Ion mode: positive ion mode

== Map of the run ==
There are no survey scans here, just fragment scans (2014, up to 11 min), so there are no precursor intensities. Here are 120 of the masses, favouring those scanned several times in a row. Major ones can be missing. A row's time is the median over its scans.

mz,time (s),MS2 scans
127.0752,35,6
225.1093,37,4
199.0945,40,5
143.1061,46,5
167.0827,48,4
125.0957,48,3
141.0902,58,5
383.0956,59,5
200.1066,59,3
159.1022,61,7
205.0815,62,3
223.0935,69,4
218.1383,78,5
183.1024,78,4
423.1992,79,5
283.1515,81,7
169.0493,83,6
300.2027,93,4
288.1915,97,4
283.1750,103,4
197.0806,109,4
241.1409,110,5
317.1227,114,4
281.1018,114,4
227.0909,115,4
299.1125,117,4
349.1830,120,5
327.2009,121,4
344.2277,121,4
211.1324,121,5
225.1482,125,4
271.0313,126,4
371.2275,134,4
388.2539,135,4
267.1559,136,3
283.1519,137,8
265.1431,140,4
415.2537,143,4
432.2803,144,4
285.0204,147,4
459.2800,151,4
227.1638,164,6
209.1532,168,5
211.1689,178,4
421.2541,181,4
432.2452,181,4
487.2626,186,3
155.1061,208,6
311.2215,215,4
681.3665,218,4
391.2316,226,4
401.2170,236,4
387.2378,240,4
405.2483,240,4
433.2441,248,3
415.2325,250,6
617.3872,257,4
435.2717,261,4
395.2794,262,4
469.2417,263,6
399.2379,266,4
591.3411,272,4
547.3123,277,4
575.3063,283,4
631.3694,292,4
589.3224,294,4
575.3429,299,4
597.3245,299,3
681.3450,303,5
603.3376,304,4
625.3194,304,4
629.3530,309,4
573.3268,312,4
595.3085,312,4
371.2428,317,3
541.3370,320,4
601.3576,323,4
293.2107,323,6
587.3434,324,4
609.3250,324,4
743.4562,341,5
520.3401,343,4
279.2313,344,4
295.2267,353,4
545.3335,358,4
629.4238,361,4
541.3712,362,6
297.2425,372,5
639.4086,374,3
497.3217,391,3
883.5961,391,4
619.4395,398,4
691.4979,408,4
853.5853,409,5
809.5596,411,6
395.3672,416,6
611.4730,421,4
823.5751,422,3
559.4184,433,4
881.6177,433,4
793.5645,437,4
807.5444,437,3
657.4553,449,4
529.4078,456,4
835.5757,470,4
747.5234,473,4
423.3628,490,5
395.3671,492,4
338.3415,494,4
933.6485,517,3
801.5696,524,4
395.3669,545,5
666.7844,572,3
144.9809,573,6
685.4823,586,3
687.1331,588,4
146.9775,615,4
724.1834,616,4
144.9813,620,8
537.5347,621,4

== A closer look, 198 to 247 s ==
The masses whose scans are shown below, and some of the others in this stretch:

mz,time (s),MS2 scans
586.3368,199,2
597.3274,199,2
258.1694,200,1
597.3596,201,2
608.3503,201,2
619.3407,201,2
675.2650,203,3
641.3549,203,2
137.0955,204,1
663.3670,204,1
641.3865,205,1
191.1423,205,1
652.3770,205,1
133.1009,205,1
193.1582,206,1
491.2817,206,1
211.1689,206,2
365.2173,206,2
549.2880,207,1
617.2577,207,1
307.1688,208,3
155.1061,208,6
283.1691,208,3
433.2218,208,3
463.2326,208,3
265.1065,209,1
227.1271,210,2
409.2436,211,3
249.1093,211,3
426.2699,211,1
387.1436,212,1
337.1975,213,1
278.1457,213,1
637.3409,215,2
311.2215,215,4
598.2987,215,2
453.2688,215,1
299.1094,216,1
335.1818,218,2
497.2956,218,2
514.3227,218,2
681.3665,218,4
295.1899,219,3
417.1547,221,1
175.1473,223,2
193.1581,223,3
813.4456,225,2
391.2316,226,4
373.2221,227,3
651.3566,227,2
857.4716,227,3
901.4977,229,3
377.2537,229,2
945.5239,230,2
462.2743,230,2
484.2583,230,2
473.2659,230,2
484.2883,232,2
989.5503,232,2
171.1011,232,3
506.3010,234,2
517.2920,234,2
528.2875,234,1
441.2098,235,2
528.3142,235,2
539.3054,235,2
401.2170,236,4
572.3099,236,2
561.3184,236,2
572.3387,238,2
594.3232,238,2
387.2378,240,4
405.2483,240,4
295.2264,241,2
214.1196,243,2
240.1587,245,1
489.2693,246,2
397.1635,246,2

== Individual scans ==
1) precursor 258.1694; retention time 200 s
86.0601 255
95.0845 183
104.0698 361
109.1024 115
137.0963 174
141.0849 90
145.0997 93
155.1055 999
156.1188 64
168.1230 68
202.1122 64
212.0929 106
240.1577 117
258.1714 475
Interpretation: Composition C13H24NO4+; not identified further. Estimated probability 0.97.
Assigned peaks:
- m/z 86.0601 C4H8NO+
- m/z 95.0845 C7H11+
- m/z 104.0698 C4H10NO2+
- m/z 137.0963 C9H13O+
- m/z 145.0997 C11H13+
- m/z 155.1055 C9H15O2+
- m/z 240.1577 C13H22NO3+
- m/z 258.1714 precursor

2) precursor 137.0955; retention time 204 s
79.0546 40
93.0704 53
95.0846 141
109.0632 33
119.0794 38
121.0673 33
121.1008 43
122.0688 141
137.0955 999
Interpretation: Tentative composition C9H13O+.

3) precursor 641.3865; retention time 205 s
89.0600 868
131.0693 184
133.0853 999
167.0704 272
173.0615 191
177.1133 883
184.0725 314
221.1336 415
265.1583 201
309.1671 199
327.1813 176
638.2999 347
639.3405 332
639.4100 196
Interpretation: Low-mass fragments fit 133.0853 C6H13O3+, 89.0600 C4H9O2+.

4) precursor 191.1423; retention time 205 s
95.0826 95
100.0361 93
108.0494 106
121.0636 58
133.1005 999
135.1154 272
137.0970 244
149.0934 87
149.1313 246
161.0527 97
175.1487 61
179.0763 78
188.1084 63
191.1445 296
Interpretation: Tentative composition C13H19O+. Estimated probability 0.83.
Candidates for C13H18O [M+H]+, with the chance of each:
- 0.05 Megastigmatrienone, C=CC=CC1C(C)=CC(=O)CC1(C)C
- 0.03 4-(2,3,3-trimethylcyclohexa-1,5-dien-1-yl)but-3-en-2-one, CC(=O)C=CC1=C(C)C(C)(C)CC=C1
- 0.03 4-(2,4,4-trimethylcyclohexa-1,5-dien-1-yl)but-3-en-2-one, CC(=O)C=CC1=C(C)CC(C)(C)C=C1
- 0.03 4-(2,3,4-trimethylcyclohexa-1,3-dien-1-yl)but-3-en-2-one, CC(=O)C=CC1=C(C)C(C)=C(C)CC1
- 0.86 none of these
Assigned peaks:
- m/z 121.0636 C8H9O+
- m/z 133.1005 C10H13+
- m/z 135.1154 C10H15+
- m/z 149.1313 C11H17+
- m/z 191.1445 precursor

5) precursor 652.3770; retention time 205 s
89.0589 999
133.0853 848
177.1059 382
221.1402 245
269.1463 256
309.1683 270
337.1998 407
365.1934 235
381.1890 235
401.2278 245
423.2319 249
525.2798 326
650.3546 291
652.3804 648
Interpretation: Low-mass fragments fit 133.0853 C6H13O3+, 89.0589 C4H9O2+.

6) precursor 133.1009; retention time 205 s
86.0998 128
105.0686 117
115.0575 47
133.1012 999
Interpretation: Tentative composition C10H13+.

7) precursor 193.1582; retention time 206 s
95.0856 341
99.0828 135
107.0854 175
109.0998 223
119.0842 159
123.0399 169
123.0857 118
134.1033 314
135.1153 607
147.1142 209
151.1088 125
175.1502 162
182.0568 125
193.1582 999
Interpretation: Tentative composition C13H21O+.

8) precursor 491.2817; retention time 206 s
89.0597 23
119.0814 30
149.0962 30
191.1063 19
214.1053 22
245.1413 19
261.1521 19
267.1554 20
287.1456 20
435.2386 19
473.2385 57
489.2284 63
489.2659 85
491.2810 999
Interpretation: Low-mass fragments fit 149.0962 C10H13O+, 119.0814 C4H11N2O2+, 89.0597 C4H9O2+.

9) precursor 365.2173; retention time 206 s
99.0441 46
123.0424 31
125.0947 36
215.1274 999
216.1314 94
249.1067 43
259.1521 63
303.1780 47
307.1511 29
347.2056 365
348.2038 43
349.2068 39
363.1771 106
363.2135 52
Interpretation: Tentative composition C17H33O8+. This ion alone may not settle the call. Estimated probability 0.56.
Assigned peaks:
- m/z 99.0441 C5H7O2+
- m/z 215.1274 C11H19O4+
- m/z 259.1521 C13H23O5+
- m/z 303.1780 C15H27O6+
- m/z 347.2056 C17H31O7+

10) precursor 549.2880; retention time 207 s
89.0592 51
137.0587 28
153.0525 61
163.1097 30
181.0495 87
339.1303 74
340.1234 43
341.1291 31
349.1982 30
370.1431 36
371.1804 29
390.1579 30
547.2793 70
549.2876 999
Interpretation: Low-mass fragments fit 89.0592 C4H9O2+.

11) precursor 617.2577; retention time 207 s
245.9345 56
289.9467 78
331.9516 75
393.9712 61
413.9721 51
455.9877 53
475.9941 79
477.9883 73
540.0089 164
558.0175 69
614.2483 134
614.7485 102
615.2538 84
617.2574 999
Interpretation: Tentative composition C30H42NaO12+. This scan alone may not settle the call.

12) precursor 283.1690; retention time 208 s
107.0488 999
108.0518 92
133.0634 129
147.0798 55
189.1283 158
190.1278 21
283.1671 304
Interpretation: Likely formula C19H22O2 ([M+H]+, ion C19H23O2+). This scan alone may not settle the call. Estimated probability 0.73.
Assigned peaks:
- m/z 107.0488 C7H7O+
- m/z 133.0634 C9H9O+
- m/z 147.0798 C10H11O+
- m/z 283.1671 precursor

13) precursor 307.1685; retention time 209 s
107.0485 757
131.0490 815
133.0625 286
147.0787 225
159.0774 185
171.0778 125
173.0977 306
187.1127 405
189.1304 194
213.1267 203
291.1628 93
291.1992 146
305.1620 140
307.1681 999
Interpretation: Composition C21H23O2+; not identified further. May be an in-source fragment.

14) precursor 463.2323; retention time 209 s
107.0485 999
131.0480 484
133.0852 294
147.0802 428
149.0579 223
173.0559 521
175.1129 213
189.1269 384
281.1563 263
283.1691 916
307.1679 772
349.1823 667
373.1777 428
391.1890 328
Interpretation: Likely formula C25H34O8 ([M+H]+, ion C25H35O8+).

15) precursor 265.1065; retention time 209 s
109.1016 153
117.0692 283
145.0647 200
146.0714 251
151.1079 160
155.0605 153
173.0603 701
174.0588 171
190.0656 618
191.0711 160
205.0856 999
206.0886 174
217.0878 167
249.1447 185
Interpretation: Composition C14H17O5+; not identified further.

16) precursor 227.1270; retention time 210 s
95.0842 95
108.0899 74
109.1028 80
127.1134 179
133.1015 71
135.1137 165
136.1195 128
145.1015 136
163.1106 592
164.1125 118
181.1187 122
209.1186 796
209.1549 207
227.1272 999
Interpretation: Composition C12H19O4+; not identified further. This scan alone may not settle the call.

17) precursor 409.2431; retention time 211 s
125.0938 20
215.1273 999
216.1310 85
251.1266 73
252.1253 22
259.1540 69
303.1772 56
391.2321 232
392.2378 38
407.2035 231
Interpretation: Likely formula C19H36O9 ([M+H]+, ion C19H37O9+). Estimated probability 0.92.
Candidates for C19H36O9 [M+H]+, with the chance of each:
- 0.20 O=C(O)CCCCCCCC(=O)OCCOCCOCCOCCOCCO (in silico)
- 0.80 none of these
Assigned peaks:
- m/z 215.1273 C11H19O4+
- m/z 259.1540 C13H23O5+
- m/z 391.2321 C19H35O8+

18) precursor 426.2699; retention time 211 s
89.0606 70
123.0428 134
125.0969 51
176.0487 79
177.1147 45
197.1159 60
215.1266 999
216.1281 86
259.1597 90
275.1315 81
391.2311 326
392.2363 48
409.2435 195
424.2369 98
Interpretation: Appears at about the same time as scan 17, and the two masses fit one molecule, C19H36O9, as [M+H]+ there and [M+NH4]+ here. So this ion is probably C19H40NO9+.
Candidates for C19H36O9 [M+NH4]+, with the chance of each:
- 0.20 O=C(O)CCCCCCCC(=O)OCCOCCOCCOCCOCCO (in silico)
- 0.80 none of these
Assigned peaks:
- m/z 123.0428 C7H7O2+
- m/z 197.1159 C11H17O3+
- m/z 215.1266 C11H19O4+
- m/z 391.2311 C19H35O8+

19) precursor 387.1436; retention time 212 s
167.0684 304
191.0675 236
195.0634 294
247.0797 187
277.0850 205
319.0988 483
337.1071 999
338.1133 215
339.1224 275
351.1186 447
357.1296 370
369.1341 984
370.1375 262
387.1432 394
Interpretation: Tentative composition C21H23O7+. This scan alone may not settle the call.

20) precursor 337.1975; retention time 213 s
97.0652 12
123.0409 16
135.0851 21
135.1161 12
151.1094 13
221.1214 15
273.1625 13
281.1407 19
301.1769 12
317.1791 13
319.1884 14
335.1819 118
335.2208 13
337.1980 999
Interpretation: Tentative composition C15H25N6O3+. This scan alone may not settle the call.

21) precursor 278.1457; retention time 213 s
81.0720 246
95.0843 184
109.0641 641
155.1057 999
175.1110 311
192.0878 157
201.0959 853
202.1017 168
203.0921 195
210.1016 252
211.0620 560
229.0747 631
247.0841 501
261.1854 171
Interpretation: Low-mass fragments fit 109.0641 C7H9O+.

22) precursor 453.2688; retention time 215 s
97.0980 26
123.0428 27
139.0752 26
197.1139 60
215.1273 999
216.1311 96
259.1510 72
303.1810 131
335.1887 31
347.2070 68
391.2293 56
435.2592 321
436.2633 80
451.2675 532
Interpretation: Likely formula C21H40O10 ([M+H]+, ion C21H41O10+). This scan alone may not settle the call. Estimated probability 0.79.
Candidates for C21H40O10 [M+H]+, with the chance of each:
- 0.15 O=C(O)CCCCCCCC(=O)OCCOCCOCCOCCOCCOCCO (in silico)
- 0.85 none of these
Assigned peaks:
- m/z 215.1273 C11H19O4+

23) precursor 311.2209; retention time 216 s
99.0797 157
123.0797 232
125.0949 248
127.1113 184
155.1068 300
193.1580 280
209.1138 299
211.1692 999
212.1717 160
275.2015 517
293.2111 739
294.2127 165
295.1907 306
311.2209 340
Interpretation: Composition C18H31O4+; not identified further. Estimated probability 0.99.
Assigned peaks:
- m/z 99.0797 C6H11O+
- m/z 123.0797 C8H11O+
- m/z 125.0949 C8H13O+
- m/z 127.1113 C8H15O+
- m/z 155.1068 C9H15O2+
- m/z 193.1580 C13H21O+
- m/z 211.1692 C13H23O2+
- m/z 293.2111 C18H29O3+
- m/z 311.2209 precursor

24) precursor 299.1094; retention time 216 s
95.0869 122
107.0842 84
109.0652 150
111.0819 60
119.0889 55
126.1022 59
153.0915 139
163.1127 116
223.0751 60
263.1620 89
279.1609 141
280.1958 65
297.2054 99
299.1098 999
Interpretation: Tentative composition C12H20NaO7+. This scan alone may not settle the call.

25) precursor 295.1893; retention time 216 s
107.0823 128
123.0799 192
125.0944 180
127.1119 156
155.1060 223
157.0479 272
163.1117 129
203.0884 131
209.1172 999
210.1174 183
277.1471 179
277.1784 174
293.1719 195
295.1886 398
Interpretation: Tentative composition C17H27O4+. Estimated probability 0.61.
Assigned peaks:
- m/z 123.0799 C8H11O+
- m/z 127.1119 C8H15O+
- m/z 155.1060 C9H15O2+
- m/z 163.1117 C11H15O+
- m/z 209.1172 C12H17O3+
- m/z 277.1784 C17H25O3+
- m/z 295.1886 precursor

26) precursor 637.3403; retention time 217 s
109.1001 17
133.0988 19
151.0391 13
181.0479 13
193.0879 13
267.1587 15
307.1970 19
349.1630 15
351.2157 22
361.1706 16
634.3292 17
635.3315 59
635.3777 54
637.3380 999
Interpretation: Low-mass fragments fit 109.1001 C8H13+.

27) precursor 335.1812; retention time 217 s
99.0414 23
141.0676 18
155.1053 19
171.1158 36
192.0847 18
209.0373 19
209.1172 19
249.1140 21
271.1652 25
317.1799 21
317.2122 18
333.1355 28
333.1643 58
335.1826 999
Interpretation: Tentative composition C17H28NaO5+. This scan alone may not settle the call.

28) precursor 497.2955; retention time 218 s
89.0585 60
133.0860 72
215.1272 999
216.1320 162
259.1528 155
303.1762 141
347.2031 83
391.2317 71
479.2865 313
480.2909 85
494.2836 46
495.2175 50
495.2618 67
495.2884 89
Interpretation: Likely formula C23H44O11 ([M+H]+, ion C23H45O11+). This scan alone may not settle the call. Estimated probability 0.80.
Candidates for C23H44O11 [M+H]+, with the chance of each:
- 0.06 O=C(CCCCCCCC(=O)OCCOCCOCCOCCO)OCCOCCOCCO (in silico)
- 0.04 O=C(O)CCCCCCCC(=O)OCCOCCOCCOCCOCCOCCOCCO (in silico)
- 0.90 none of these
Assigned peaks:
- m/z 89.0585 C4H9O2+
- m/z 133.0860 C6H13O3+
- m/z 215.1272 C11H19O4+
- m/z 259.1528 C13H23O5+
- m/z 391.2317 C19H35O8+

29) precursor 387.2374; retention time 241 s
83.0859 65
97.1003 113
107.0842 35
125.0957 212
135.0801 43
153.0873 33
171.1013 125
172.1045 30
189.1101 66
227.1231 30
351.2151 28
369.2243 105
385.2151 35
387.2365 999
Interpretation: Composition C20H35O7+; not identified further. Estimated probability 0.90.
Assigned peaks:
- m/z 83.0859 C6H11+
- m/z 97.1003 C7H13+
- m/z 107.0842 C8H11+
- m/z 125.0957 C8H13O+
- m/z 135.0801 C9H11O+
- m/z 171.1013 C9H15O3+
- m/z 351.2151 C20H31O5+
- m/z 369.2243 C20H33O6+
- m/z 387.2365 precursor

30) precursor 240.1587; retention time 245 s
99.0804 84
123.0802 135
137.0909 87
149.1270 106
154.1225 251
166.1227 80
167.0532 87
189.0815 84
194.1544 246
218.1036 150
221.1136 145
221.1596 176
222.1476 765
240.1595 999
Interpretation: Composition C13H22NO3+; not identified further. Estimated probability 0.94.
Candidates for C13H21NO3 [M+H]+, with the chance of each:
- 0.10 isoetharine, CCC(NC(C)C)C(O)c1ccc(O)c(O)c1
- 0.90 none of these
Assigned peaks:
- m/z 99.0804 C6H11O+
- m/z 123.0802 C8H11O+
- m/z 154.1225 C9H16NO+
- m/z 166.1227 C10H16NO+
- m/z 222.1476 C13H20NO2+
- m/z 240.1595 precursor

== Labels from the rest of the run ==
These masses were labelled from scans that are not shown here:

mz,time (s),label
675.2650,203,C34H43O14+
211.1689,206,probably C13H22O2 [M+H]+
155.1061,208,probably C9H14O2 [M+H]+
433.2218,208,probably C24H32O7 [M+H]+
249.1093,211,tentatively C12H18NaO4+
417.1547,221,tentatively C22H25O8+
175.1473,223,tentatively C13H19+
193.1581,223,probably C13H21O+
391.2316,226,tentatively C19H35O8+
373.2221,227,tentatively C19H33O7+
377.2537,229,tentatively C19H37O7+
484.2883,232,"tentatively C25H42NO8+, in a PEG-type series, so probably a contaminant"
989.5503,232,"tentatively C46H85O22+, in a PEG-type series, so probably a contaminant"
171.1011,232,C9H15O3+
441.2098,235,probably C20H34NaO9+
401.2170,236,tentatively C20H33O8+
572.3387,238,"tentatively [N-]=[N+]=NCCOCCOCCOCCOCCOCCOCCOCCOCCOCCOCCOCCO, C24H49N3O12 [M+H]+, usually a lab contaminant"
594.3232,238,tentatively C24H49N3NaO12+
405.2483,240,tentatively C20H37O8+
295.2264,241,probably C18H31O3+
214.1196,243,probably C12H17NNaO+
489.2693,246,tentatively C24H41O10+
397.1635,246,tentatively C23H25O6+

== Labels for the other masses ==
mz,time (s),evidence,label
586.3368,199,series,"likely an ethoxylated polymer, in a series with steps of C2H4O"
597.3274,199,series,"likely an ethoxylated polymer, in a series with steps of C2H4O"
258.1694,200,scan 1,C13H24NO4+
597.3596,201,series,"likely an ethoxylated polymer, in a series with steps of C2H4O"
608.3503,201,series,"likely an ethoxylated polymer, in a series with steps of C2H4O"
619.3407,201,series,"likely an ethoxylated polymer, in a series with steps of C2H4O"
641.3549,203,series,"likely an ethoxylated polymer, in a series with steps of C2H4O"
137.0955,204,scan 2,tentatively C9H13O+
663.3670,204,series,"likely an ethoxylated polymer, in a series with steps of C2H4O"
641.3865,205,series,"likely an ethoxylated polymer, in a series with steps of C2H4O"
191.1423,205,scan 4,tentatively C13H19O+
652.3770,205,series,"likely an ethoxylated polymer, in a series with steps of C2H4O"
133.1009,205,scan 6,tentatively C10H13+
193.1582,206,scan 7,tentatively C13H21O+
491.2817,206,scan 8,no label
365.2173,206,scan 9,"tentatively C17H33O8+, in a PEG-type series, so probably a contaminant"
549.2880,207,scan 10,no label
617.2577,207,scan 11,tentatively C30H42NaO12+
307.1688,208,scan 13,probably C21H23O2+
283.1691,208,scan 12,probably C19H22O2 [M+H]+
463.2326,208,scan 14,probably C25H34O8 [M+H]+
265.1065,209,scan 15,probably C14H17O5+
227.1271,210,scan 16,probably C12H19O4+
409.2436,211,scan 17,"probably C19H36O9 [M+H]+, in a PEG-type series, so probably a contaminant"
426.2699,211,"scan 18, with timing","probably [M+NH4]+ of the molecule that gives 409.2436 (C19H36O9), in a PEG-type series, so probably a contaminant"
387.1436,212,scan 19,tentatively C21H23O7+
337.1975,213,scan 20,tentatively C15H25N6O3+
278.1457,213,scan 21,no label
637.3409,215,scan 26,no label
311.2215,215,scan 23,C18H31O4+
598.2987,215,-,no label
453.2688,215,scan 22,"probably C21H40O10 [M+H]+, in a PEG-type series, so probably a contaminant"
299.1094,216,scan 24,tentatively C12H20NaO7+
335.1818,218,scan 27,tentatively C17H28NaO5+
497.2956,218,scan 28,"probably C23H44O11 [M+H]+, in a PEG-type series, so probably a contaminant"
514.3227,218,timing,"probably [M+NH4]+ of the molecule that gives 497.2956 (C23H44O11), in a PEG-type series, so probably a contaminant"
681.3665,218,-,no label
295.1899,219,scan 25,tentatively C17H27O4+
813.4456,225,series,"likely an ethoxylated polymer, in a series with steps of C2H4O"
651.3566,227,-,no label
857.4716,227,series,"likely an ethoxylated polymer, in a series with steps of C2H4O"
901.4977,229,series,"likely an ethoxylated polymer, in a series with steps of C2H4O"
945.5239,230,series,"likely an ethoxylated polymer, in a series with steps of C2H4O"
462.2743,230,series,"likely an ethoxylated polymer, in a series with steps of C2H4O"
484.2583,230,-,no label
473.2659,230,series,"likely an ethoxylated polymer, in a series with steps of C2H4O"
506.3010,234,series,"likely an ethoxylated polymer, in a series with steps of C2H4O"
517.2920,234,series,"likely an ethoxylated polymer, in a series with steps of C2H4O"
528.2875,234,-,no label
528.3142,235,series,"likely an ethoxylated polymer, in a series with steps of C2H4O"
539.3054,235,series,"likely an ethoxylated polymer, in a series with steps of C2H4O"
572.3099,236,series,"likely an ethoxylated polymer, in a series with steps of C2H4O"
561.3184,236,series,"likely an ethoxylated polymer, in a series with steps of C2H4O"
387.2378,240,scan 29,C20H35O7+
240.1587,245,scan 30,C13H22NO3+

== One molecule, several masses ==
- At 211 s, 2 masses probably come from one molecule, C19H36O9, in a PEG-type series, so probably a contaminant: 409.2436 [M+H]+ and 426.2699 [M+NH4]+.
- At 218 s, 2 masses probably come from one molecule, C23H44O11, in a PEG-type series, so probably a contaminant: 497.2956 [M+H]+ and 514.3227 [M+NH4]+.